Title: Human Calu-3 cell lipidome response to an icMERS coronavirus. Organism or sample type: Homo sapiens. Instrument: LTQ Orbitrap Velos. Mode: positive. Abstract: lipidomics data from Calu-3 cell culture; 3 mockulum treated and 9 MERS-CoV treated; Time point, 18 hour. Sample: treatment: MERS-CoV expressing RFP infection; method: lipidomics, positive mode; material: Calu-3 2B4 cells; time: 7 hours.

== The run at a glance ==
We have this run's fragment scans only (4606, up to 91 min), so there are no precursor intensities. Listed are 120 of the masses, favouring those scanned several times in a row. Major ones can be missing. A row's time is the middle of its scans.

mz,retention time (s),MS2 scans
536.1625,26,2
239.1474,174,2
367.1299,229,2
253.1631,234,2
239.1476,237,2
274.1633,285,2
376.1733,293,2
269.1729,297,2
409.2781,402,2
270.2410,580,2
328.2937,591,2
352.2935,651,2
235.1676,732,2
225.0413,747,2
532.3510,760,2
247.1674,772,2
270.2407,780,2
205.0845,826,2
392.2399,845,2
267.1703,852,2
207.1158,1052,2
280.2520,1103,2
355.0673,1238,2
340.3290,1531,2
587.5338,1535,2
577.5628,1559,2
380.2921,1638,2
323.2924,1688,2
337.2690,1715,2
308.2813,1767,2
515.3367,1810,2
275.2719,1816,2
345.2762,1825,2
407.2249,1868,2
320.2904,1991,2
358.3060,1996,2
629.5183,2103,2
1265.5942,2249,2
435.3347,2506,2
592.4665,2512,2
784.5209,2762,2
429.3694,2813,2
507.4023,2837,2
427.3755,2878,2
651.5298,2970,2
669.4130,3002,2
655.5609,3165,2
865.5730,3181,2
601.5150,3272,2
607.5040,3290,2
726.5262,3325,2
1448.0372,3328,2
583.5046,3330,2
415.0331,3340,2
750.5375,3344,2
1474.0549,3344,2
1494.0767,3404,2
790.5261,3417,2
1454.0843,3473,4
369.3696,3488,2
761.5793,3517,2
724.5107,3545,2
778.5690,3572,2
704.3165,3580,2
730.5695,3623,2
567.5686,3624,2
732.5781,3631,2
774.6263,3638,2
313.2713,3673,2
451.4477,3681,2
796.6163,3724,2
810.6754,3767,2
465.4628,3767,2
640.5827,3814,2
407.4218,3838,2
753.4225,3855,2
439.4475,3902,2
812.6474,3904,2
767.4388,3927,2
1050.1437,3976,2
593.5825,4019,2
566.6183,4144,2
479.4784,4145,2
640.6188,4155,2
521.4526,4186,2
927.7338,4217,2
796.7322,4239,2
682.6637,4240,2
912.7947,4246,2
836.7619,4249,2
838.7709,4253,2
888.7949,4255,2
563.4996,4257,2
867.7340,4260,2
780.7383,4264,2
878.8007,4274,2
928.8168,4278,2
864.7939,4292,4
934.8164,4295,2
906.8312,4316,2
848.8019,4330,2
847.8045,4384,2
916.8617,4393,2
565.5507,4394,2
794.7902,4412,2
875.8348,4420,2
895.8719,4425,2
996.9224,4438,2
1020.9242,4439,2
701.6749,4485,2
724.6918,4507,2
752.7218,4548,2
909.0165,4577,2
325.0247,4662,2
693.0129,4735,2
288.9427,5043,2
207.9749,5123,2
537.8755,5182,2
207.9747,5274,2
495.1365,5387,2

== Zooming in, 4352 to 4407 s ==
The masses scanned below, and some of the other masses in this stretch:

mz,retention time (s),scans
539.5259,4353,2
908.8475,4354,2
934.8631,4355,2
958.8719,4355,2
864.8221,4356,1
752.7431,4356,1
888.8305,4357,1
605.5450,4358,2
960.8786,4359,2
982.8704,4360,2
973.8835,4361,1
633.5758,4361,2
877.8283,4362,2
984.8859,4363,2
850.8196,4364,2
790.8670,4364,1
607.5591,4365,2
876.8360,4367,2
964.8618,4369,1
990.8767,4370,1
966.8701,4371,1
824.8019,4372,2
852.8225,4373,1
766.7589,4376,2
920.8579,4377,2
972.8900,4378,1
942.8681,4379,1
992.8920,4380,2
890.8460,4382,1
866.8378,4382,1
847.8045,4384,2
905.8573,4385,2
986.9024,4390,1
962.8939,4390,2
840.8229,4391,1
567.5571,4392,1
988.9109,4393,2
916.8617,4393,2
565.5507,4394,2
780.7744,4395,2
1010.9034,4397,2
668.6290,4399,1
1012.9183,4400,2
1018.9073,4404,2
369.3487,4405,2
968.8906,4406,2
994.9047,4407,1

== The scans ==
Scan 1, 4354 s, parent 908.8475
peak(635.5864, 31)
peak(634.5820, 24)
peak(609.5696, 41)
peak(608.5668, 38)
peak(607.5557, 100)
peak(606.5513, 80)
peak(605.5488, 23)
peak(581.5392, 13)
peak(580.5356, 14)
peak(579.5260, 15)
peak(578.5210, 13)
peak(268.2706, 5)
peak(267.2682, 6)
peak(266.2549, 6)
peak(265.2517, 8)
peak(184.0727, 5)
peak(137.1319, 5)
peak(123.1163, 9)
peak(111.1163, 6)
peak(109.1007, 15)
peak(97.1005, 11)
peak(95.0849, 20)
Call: Ion formula C57H112NO6+; adduct and structure open. What was isolated is the M+2 isotope of that ion.

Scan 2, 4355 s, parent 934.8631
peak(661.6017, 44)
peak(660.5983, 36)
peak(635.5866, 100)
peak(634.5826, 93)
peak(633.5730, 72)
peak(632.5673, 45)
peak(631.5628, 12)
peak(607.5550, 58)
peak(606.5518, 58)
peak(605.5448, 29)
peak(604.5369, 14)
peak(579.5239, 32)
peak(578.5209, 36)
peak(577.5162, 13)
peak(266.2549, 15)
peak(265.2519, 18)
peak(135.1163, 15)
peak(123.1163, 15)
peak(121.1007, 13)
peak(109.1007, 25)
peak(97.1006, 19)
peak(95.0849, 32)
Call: Ion formula C59H114NO6+; adduct and structure open. What was isolated is the M+2 isotope of that ion.

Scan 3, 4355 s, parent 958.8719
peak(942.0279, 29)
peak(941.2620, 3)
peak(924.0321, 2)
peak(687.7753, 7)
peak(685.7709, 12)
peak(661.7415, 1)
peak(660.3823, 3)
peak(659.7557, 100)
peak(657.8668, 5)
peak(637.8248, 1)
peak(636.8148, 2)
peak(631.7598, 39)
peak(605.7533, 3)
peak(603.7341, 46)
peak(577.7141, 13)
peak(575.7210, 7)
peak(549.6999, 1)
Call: Ion formula probably C61H116NO6+. A better scan would help confirm this.

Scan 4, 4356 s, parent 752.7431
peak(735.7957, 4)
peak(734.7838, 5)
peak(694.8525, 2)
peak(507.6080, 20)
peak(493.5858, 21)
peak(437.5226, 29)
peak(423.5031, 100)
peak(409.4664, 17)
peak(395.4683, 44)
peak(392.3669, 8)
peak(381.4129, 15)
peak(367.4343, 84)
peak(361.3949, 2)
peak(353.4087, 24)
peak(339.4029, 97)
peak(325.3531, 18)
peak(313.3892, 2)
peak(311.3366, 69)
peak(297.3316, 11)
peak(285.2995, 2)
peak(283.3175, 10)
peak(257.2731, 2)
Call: Ion formula probably C48H98NO4+. A better scan would help confirm this. Some main peaks are unassigned, so the spectrum may be mixed.

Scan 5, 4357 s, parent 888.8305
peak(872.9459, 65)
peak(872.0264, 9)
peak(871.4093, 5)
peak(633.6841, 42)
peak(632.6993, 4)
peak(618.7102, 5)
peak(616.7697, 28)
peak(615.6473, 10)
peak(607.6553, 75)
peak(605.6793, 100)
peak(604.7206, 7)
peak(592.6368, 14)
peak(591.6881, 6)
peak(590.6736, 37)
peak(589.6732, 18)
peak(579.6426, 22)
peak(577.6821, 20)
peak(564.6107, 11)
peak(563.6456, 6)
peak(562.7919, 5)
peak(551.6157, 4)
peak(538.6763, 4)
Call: Ion formula probably C57H110NO5+.

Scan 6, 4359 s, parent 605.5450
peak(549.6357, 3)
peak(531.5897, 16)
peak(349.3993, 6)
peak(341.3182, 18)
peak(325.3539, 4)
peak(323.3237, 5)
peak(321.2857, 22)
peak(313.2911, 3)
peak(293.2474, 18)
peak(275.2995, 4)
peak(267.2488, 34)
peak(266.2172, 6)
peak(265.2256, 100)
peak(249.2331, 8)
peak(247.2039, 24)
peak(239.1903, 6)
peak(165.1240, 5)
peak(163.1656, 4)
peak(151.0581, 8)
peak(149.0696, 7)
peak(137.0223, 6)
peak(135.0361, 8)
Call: Ion formula C39H73O4+; adduct and structure open. A better scan would help confirm this.

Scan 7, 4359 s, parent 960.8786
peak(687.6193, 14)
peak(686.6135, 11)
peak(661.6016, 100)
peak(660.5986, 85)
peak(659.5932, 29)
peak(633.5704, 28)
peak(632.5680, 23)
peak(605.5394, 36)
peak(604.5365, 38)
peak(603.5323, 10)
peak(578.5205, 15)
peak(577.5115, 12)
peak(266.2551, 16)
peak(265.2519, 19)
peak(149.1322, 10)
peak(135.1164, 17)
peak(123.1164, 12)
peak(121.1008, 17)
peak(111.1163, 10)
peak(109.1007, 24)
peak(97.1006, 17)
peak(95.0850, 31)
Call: Ion formula C61H116NO6+; adduct and structure open. What was isolated is the M+2 isotope of that ion.

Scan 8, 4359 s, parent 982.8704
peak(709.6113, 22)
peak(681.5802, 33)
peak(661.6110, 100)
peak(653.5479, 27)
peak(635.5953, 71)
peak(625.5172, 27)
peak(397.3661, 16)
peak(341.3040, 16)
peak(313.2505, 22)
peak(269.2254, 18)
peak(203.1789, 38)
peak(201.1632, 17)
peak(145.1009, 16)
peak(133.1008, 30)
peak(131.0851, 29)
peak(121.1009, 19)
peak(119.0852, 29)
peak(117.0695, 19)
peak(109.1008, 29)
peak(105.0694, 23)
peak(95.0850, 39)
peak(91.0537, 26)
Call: [M+NH4]+ of TG 60:5, C63H112O6 (rule-based lipid annotation).
Peak assignments: 709.6113 C47H81O4+ | 681.5802 C45H77O4+ | 661.6110 C43H81O4+ | 653.5479 C43H73O4+ | 635.5953 C41H79O4+ | 625.5172 C41H69O4+ | 397.3661 C25H49O3+ | 341.3040 C21H41O3+ | 313.2505 C22H33O+ | 269.2254 C20H29+ | 203.1789 C15H23+ | 201.1632 C15H21+ | 145.1009 C11H13+ | 133.1008 C10H13+ | 131.0851 C10H11+ | 121.1009 C9H13+ | 119.0852 C9H11+ | 117.0695 C9H9+ | 109.1008 C8H13+ | 105.0694 C8H9+ | 95.0850 C7H11+ | 91.0537 C7H7+

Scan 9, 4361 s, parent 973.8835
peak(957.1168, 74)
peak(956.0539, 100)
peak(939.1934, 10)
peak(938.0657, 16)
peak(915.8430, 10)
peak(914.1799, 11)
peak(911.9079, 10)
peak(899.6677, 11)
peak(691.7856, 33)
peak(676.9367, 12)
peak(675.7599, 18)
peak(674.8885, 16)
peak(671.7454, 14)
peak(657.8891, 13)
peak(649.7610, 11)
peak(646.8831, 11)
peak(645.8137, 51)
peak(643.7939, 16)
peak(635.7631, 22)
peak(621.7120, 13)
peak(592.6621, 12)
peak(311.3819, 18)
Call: Ion formula probably C61H117N2O6+. This ion alone may not settle the call.

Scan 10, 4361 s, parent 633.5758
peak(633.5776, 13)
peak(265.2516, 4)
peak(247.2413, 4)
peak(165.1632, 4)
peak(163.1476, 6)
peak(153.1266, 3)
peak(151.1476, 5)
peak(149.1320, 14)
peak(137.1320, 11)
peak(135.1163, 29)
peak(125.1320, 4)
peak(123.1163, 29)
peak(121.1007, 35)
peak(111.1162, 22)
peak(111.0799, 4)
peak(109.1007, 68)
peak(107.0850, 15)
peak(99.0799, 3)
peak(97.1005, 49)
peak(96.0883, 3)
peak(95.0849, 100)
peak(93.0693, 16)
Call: Ion formula probably C41H77O4+.
Peak assignments: 633.5776 C41H77O4+ (precursor) | 165.1632 C12H21+ | 163.1476 C12H19+ | 151.1476 C11H19+ | 149.1320 C11H17+ | 137.1320 C10H17+ | 135.1163 C10H15+ | 123.1163 C9H15+ | 121.1007 C9H13+ | 111.1162 C8H15+ | 109.1007 C8H13+ | 107.0850 C8H11+ | 97.1005 C7H13+ | 95.0849 C7H11+ | 93.0693 C7H9+

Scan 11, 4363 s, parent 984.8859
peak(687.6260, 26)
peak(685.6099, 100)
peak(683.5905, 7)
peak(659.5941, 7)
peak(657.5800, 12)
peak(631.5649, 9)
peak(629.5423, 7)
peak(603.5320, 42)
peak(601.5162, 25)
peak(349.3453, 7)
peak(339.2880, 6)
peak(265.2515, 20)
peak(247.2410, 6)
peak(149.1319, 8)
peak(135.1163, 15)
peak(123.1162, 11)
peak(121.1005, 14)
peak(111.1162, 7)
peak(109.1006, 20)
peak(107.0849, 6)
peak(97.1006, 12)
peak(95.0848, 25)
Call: [M+NH4]+ of TG 60:4, C63H114O6 (rule-based lipid annotation).
Peak assignments: 687.6260 C45H83O4+ | 685.6099 C45H81O4+ | 659.5941 C43H79O4+ | 657.5800 C43H77O4+ | 631.5649 C41H75O4+ | 603.5320 C39H71O4+ | 601.5162 C39H69O4+ | 349.3453 C24H45O+ | 339.2880 C21H39O3+ | 265.2515 C18H33O+ | 247.2410 C18H31+ | 149.1319 C11H17+ | 135.1163 C10H15+ | 123.1162 C9H15+ | 121.1005 C9H13+ | 111.1162 C8H15+ | 109.1006 C8H13+ | 107.0849 C8H11+ | 97.1006 C7H13+ | 95.0848 C7H11+

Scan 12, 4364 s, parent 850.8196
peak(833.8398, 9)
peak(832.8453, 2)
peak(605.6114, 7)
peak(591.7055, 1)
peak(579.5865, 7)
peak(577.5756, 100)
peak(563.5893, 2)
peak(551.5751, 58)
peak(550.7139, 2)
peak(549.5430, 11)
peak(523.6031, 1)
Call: Ion formula probably C54H108NO5+. A better scan would help confirm this.
Peak assignments: 551.5751 C37H75O2+

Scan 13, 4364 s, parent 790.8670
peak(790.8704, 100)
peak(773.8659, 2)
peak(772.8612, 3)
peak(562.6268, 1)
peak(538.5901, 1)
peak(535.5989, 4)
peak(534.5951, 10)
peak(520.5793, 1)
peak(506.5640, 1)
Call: Tentatively N,N-dioctadecyloctadecan-1-amine oxide, CCCCCCCCCCCCCCCCCC[N+]([O-])(CCCCCCCCCCCCCCCCCC)CCCCCCCCCCCCCCCCCC or a related isomer (C54H111NO, [M+H]+).
Peak assignments: 790.8704 C54H112NO+ (precursor) | 772.8612 C54H110N+ (H2O lost) | 562.6268 C39H80N+ | 538.5901 C36H76NO+ | 534.5951 C37H76N+ | 520.5793 C36H74N+ | 506.5640 C35H72N+

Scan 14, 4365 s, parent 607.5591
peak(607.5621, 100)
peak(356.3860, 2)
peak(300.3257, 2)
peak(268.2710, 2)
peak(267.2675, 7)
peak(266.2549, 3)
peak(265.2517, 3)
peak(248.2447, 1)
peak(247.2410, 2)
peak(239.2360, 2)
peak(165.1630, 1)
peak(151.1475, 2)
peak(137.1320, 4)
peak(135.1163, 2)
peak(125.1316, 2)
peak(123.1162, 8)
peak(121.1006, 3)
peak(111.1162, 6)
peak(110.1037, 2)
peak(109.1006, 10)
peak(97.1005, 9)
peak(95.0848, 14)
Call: Ion formula C39H75O4+; adduct and structure open. Class: Glycerolipids.
Peak assignments: 607.5621 C39H75O4+ (precursor) | 267.2675 C18H35O+ | 265.2517 C18H33O+ | 247.2410 C18H31+ | 239.2360 C16H31O+ | 165.1630 C12H21+ | 151.1475 C11H19+ | 137.1320 C10H17+ | 135.1163 C10H15+ | 125.1316 C9H17+ | 123.1162 C9H15+ | 121.1006 C9H13+ | 111.1162 C8H15+ | 109.1006 C8H13+ | 97.1005 C7H13+ | 95.0848 C7H11+

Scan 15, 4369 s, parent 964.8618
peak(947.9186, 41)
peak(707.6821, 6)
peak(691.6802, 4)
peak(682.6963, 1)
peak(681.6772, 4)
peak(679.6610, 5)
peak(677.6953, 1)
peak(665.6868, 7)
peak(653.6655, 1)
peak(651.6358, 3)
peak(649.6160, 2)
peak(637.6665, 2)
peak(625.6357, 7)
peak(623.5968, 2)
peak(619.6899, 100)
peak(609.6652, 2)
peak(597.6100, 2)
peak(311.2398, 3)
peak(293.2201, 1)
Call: Ion formula probably C63H114NO5+. A better scan would help confirm this.

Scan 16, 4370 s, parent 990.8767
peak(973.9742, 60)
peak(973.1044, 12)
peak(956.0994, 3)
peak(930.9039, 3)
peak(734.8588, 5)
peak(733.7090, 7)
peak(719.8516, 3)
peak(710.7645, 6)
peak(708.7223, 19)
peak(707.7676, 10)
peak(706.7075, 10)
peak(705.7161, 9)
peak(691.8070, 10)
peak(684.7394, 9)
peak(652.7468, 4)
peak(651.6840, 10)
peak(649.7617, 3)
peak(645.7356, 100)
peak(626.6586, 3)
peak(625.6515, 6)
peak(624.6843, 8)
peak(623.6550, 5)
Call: Ion formula probably C65H116NO5+. A better scan would help confirm this.

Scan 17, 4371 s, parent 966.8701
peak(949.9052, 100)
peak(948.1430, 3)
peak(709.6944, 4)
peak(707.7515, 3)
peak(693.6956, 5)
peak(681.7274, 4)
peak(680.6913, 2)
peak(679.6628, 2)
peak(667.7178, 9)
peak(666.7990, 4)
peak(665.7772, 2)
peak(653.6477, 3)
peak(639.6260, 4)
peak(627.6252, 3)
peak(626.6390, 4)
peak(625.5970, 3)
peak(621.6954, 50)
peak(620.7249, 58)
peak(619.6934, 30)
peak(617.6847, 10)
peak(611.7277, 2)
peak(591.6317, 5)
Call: Ion formula probably C63H114NO5+. What was isolated is the M+2 isotope of that ion.

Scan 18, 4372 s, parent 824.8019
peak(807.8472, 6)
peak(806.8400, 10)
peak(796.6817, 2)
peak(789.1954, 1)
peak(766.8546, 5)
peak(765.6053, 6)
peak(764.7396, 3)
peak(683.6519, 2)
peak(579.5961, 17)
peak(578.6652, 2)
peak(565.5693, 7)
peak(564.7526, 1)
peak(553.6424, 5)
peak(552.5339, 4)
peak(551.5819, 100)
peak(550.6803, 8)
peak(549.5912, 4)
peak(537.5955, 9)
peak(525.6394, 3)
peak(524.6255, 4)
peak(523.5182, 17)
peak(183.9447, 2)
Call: Ion formula probably C52H106NO5+. A better scan would help confirm this.

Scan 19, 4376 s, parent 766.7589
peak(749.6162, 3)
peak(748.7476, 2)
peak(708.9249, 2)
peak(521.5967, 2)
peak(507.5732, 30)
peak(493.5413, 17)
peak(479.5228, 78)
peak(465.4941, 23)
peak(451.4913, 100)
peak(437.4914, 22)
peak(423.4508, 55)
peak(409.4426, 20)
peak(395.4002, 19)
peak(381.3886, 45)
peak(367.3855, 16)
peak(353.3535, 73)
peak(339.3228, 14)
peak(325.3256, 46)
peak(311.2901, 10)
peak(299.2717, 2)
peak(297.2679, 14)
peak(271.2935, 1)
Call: Ion formula probably C49H100NO4+.

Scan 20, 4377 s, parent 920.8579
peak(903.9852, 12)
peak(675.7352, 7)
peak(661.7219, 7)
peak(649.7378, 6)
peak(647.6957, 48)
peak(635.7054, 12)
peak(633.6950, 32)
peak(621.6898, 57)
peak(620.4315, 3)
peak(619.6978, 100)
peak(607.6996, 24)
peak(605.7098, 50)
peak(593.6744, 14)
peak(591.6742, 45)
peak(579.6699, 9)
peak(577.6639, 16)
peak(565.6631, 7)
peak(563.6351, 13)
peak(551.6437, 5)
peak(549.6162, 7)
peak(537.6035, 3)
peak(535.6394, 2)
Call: Ion formula probably C58H114NO6+.

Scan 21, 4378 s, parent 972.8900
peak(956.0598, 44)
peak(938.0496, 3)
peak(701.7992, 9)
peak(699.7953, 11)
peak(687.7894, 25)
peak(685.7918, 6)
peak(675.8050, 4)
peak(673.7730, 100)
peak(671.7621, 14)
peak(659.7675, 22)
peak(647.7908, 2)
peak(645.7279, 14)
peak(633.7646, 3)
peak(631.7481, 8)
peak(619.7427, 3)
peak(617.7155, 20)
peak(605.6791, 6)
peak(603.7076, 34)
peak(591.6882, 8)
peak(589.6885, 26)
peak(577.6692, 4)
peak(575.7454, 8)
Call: Ion formula probably C62H118NO6+.

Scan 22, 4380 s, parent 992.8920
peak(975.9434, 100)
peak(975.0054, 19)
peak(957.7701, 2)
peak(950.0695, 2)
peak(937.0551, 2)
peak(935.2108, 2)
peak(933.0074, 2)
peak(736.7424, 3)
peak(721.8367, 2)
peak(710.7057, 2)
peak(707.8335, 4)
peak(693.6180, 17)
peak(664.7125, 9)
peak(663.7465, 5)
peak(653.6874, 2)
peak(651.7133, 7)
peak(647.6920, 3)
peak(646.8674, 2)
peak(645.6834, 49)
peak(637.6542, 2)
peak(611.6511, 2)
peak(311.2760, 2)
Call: Ion formula probably C65H118NO5+. A better scan would help confirm this.

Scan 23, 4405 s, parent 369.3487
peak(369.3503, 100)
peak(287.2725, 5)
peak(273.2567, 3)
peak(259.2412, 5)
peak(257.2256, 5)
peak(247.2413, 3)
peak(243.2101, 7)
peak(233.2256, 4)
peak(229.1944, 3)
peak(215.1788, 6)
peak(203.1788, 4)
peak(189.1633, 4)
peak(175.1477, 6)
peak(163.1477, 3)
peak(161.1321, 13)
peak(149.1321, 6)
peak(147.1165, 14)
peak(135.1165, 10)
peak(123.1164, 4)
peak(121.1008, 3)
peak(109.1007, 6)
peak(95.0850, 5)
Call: Ion formula C27H45+; adduct and structure open. Class: Steroids and steroid derivatives.
Peak assignments: 369.3503 C27H45+ (precursor) | 287.2725 C21H35+ (C6H10 lost) | 273.2567 C20H33+ (C7H12 lost) | 259.2412 C19H31+ | 257.2256 C19H29+ | 247.2413 C18H31+ | 243.2101 C18H27+ | 233.2256 C17H29+ | 229.1944 C17H25+ | 215.1788 C16H23+ | 203.1788 C15H23+ | 189.1633 C14H21+ | 175.1477 C13H19+ | 163.1477 C12H19+ | 161.1321 C12H17+ | 149.1321 C11H17+ | 147.1165 C11H15+ | 135.1165 C10H15+ | 123.1164 C9H15+ | 121.1008 C9H13+ | 109.1007 C8H13+ | 95.0850 C7H11+

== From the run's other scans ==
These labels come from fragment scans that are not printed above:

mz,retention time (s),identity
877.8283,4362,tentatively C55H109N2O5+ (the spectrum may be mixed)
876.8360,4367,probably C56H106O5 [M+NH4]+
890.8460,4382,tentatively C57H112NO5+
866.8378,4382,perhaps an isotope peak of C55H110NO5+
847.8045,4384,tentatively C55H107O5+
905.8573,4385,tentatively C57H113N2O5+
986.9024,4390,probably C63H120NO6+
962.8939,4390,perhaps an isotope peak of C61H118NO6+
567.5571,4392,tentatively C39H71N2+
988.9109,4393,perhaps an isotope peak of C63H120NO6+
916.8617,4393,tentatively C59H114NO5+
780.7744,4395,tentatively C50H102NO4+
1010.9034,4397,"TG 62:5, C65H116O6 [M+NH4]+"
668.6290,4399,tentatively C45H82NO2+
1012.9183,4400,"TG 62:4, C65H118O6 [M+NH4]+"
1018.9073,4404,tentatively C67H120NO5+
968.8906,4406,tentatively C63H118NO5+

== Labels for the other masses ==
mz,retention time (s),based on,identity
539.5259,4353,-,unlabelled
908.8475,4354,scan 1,perhaps an isotope peak of C57H112NO6+
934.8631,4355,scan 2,perhaps an isotope peak of C59H114NO6+
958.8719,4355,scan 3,tentatively C61H116NO6+
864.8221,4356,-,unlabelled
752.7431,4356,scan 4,tentatively C48H98NO4+ (the spectrum may be mixed)
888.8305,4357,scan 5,tentatively C57H110NO5+
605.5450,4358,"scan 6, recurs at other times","probably C39H73O4+ (perhaps background, or a peak's tail)"
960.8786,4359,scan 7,perhaps an isotope peak of C61H116NO6+
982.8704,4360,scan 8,"TG 60:5, C63H112O6 [M+NH4]+"
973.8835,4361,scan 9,tentatively C61H117N2O6+
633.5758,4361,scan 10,tentatively C41H77O4+
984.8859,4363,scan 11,"TG 60:4, C63H114O6 [M+NH4]+"
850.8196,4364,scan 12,tentatively C54H108NO5+
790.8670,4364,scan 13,"tentatively N,N-dioctadecyloctadecan-1-amine oxide or an isomer, C54H111NO [M+H]+, usually a lab contaminant"
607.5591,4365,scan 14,C39H75O4+
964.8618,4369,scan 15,tentatively C63H114NO5+
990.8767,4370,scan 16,tentatively C65H116NO5+
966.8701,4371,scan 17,perhaps an isotope peak of C63H114NO5+
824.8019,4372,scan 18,tentatively C52H106NO5+
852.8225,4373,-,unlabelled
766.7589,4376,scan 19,tentatively C49H100NO4+
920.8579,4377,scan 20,tentatively C58H114NO6+
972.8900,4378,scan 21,tentatively C62H118NO6+
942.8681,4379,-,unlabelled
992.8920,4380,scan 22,tentatively C65H118NO5+
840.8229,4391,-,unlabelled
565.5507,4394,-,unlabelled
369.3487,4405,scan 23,C27H45+
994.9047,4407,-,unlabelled